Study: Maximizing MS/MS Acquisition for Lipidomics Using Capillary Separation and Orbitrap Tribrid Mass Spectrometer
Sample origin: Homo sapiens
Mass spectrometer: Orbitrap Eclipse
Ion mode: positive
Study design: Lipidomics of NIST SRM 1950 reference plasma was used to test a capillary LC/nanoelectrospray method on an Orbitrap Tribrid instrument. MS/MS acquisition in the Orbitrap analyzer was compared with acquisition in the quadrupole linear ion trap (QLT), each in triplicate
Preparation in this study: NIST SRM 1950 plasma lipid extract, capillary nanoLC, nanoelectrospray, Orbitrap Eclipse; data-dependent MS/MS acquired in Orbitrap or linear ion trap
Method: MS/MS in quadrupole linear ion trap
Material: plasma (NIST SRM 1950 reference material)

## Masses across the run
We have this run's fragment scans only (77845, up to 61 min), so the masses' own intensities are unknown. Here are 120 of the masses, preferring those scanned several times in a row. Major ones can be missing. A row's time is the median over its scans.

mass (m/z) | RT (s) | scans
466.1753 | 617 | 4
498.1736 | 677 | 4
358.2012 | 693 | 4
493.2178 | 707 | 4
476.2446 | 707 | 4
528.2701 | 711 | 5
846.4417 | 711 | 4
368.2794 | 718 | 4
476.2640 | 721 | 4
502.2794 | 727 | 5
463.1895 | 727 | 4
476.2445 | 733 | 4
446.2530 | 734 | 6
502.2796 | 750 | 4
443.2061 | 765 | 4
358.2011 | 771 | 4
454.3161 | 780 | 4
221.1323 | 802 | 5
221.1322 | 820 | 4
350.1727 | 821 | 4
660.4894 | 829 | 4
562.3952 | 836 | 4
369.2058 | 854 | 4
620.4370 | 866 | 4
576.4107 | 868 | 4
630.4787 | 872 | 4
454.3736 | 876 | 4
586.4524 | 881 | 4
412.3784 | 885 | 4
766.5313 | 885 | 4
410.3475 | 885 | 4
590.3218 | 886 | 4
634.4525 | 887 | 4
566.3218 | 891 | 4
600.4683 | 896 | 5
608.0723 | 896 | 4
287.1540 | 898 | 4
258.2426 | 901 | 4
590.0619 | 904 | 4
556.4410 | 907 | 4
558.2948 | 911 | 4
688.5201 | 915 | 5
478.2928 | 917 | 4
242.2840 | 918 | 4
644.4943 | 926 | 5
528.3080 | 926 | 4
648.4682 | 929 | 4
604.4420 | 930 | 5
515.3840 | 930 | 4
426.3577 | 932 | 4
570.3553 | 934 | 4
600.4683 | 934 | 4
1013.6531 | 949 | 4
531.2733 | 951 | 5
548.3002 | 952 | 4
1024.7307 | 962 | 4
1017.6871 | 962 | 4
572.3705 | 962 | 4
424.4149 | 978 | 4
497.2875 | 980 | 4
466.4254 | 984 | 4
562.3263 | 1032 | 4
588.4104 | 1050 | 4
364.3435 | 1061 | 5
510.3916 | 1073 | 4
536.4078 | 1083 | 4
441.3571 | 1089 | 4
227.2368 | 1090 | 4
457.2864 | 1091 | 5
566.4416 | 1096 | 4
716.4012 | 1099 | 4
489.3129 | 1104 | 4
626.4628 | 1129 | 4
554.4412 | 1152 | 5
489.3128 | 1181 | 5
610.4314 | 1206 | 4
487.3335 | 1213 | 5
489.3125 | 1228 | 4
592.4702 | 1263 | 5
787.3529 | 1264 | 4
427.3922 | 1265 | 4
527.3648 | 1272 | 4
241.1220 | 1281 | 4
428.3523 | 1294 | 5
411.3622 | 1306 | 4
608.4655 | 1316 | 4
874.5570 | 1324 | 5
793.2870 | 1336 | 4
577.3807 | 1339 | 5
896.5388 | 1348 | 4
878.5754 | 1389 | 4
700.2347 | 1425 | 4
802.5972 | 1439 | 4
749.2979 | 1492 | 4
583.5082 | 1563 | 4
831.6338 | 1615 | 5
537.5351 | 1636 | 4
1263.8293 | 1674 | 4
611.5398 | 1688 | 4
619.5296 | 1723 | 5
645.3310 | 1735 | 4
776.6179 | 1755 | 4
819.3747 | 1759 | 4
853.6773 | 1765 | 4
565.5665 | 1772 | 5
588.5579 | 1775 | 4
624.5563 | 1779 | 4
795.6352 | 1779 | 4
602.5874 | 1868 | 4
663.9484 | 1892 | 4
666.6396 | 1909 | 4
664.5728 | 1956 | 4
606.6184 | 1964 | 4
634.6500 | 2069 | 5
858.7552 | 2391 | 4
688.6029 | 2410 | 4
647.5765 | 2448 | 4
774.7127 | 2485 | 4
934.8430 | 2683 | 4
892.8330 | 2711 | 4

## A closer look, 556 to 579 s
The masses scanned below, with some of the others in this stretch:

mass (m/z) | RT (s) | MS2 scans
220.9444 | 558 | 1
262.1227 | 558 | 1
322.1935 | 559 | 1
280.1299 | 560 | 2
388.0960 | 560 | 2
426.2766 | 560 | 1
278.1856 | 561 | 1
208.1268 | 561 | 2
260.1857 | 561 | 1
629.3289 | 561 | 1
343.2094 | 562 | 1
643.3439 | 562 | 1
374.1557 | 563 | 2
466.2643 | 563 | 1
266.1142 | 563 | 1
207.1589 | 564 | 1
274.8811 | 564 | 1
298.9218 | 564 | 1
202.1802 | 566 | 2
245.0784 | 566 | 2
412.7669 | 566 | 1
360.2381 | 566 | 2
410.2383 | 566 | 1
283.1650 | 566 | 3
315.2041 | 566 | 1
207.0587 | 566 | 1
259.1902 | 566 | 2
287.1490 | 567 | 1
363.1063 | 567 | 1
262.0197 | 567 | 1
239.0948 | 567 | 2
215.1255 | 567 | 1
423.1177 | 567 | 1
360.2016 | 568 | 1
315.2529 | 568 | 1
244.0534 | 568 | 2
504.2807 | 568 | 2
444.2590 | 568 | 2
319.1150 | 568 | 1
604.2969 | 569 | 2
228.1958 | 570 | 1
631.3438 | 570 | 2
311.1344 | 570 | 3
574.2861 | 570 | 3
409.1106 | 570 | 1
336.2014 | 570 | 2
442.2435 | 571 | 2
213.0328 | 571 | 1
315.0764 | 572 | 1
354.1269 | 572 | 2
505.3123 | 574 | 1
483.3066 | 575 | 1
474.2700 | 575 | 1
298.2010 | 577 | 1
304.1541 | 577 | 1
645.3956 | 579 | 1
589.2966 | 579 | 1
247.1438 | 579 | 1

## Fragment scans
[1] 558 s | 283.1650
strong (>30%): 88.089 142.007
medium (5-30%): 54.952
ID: Ion formula probably C14H23N2O4+. A better scan would help confirm this. Some main peaks are unassigned, so the spectrum may be mixed.

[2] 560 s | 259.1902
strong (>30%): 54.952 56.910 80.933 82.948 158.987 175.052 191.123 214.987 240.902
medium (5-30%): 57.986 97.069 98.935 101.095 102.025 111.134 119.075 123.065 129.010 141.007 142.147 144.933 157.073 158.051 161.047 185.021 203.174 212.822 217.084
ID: Unassigned.

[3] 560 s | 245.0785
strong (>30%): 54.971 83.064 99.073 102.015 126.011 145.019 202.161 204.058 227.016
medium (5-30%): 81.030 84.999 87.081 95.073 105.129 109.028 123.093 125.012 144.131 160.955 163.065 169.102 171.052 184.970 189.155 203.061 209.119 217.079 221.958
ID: Unassigned.

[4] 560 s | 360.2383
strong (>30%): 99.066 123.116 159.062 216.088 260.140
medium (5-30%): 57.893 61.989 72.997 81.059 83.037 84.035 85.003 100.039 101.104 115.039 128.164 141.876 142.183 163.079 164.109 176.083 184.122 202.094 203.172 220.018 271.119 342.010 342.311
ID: Ion formula probably C18H34NO6+. A better scan would help confirm this.

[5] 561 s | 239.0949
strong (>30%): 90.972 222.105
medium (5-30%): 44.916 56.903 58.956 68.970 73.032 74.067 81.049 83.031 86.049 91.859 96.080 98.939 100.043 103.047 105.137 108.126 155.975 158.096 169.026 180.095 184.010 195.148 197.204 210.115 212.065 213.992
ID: No annotation.

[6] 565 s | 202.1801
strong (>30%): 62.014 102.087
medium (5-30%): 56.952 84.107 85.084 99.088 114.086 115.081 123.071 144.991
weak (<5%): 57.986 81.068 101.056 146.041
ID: Ion formula probably C11H24NO2+.

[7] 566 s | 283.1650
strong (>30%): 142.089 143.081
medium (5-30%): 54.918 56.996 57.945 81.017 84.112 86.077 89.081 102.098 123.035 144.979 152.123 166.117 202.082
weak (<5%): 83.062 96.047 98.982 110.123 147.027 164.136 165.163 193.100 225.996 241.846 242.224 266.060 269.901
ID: Ion formula probably C14H23N2O4+. A better scan would help confirm this. Some main peaks are unassigned, so the spectrum may be mixed.

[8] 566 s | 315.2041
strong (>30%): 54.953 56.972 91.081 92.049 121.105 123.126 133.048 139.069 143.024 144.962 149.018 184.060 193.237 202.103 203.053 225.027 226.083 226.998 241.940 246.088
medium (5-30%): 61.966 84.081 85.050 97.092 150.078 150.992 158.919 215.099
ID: No confident match or formula.

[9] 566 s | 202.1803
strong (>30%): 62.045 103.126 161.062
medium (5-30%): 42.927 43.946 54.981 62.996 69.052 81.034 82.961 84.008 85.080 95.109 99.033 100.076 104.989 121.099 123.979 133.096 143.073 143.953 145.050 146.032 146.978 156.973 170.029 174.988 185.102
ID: Ion formula probably C11H24NO2+. Some main peaks are unassigned, so the spectrum may be mixed.

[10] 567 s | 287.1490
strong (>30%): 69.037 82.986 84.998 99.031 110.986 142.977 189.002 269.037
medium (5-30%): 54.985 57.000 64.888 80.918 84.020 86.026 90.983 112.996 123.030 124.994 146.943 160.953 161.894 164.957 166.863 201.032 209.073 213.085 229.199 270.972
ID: No annotation.

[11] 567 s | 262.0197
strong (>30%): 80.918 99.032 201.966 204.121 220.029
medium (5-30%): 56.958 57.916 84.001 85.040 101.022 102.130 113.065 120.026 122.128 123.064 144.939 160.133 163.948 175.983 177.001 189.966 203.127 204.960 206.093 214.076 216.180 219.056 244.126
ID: No annotation.

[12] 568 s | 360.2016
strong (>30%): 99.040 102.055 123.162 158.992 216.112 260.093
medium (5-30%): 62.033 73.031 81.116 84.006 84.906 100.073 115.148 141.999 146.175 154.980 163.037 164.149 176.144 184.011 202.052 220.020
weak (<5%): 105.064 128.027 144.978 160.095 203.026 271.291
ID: Ion formula probably C17H30NO7+.

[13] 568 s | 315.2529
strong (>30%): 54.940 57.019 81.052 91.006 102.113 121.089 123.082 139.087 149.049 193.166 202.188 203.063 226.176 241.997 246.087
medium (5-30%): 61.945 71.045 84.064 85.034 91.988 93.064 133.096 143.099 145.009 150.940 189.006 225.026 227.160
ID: Ion formula probably C18H35O4+. A better scan would help confirm this. Some main peaks are unassigned, so the spectrum may be mixed.

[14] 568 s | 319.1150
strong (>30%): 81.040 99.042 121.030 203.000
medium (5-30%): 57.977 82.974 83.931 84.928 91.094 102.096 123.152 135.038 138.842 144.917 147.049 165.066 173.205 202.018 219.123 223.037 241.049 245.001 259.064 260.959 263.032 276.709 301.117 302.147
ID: Ion formula probably C15H20NaO6+. Some main peaks are unassigned, so the spectrum may be mixed.

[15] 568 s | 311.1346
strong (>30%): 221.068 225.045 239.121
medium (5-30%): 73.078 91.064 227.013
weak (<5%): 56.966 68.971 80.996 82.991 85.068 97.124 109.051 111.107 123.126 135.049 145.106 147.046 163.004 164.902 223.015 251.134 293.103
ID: Reads as siloxane background ion. A better scan would help confirm this. Estimated probability 0.93.

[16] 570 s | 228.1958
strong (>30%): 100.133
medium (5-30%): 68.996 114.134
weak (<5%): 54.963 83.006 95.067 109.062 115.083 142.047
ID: Ion formula probably C13H26NO2+. Some main peaks are unassigned, so the spectrum may be mixed.

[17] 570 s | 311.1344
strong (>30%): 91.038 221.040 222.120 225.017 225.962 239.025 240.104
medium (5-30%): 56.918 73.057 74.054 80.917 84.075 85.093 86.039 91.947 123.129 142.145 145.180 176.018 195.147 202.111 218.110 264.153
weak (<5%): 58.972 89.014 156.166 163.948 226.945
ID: Reads as siloxane background ion. A better scan would help confirm this. Estimated probability 0.93.

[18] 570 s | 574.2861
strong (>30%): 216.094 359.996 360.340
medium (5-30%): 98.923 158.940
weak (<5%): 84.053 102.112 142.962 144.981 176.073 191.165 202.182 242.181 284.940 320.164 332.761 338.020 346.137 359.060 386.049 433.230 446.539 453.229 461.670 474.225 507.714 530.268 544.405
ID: Ion formula probably C27H44NO12+. A better scan would help confirm this.

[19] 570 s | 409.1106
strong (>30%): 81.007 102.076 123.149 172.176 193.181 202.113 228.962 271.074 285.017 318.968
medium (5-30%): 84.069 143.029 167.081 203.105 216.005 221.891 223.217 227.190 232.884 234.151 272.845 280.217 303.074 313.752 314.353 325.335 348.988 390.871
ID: No annotation.

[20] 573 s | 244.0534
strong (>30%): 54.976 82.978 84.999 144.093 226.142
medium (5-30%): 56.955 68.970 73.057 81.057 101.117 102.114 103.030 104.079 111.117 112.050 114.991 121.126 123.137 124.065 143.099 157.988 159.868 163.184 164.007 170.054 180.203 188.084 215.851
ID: Unassigned.

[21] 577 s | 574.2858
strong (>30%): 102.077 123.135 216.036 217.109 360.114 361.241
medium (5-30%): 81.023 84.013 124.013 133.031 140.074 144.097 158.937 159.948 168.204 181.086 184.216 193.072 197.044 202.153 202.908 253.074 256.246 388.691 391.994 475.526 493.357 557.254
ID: Ion formula probably C27H44NO12+. A better scan would help confirm this.

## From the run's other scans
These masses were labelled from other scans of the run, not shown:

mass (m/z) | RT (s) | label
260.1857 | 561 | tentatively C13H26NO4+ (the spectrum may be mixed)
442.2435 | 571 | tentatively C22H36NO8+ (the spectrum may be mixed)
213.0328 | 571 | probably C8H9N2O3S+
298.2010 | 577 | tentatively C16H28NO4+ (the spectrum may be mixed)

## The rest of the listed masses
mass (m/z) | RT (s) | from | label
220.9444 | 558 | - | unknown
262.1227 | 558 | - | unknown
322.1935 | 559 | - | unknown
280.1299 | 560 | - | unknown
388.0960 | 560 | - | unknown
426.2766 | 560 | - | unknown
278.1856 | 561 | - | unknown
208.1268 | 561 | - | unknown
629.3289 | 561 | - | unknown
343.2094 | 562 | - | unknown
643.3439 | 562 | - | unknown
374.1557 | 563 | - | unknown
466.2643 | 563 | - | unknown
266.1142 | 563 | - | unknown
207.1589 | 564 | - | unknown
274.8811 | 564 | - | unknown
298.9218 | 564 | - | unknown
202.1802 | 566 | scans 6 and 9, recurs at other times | tentatively C11H24NO2+ (perhaps background, or a peak's tail)
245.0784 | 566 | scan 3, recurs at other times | unknown (perhaps background, or a peak's tail)
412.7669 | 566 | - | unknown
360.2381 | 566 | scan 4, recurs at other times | tentatively C18H34NO6+ (perhaps background, or a peak's tail)
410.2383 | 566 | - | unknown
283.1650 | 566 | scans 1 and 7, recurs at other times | tentatively C14H23N2O4+ (the spectrum may be mixed) (perhaps background, or a peak's tail)
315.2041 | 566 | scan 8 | unknown
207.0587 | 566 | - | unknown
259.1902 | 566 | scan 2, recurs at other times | unknown (perhaps background, or a peak's tail)
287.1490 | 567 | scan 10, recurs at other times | unknown (perhaps background, or a peak's tail)
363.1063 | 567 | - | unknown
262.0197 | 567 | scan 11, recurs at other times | unknown (perhaps background, or a peak's tail)
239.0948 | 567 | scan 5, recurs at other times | unknown (perhaps background, or a peak's tail)
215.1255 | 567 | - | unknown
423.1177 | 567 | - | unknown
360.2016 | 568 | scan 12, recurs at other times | tentatively C17H30NO7+ (perhaps background, or a peak's tail)
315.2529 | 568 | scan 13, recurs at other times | tentatively C18H35O4+ (the spectrum may be mixed) (perhaps background, or a peak's tail)
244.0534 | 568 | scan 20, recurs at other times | unknown (perhaps background, or a peak's tail)
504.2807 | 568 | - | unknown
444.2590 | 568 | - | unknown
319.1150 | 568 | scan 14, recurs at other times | tentatively C15H20NaO6+ (the spectrum may be mixed) (perhaps background, or a peak's tail)
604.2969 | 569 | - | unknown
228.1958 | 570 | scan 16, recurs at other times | tentatively C13H26NO2+ (the spectrum may be mixed) (perhaps background, or a peak's tail)
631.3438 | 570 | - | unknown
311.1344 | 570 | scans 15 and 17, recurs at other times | probably a siloxane background ion (perhaps background, or a peak's tail)
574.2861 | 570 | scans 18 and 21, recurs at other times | tentatively C27H44NO12+ (perhaps background, or a peak's tail)
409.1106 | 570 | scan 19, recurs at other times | unknown (perhaps background, or a peak's tail)
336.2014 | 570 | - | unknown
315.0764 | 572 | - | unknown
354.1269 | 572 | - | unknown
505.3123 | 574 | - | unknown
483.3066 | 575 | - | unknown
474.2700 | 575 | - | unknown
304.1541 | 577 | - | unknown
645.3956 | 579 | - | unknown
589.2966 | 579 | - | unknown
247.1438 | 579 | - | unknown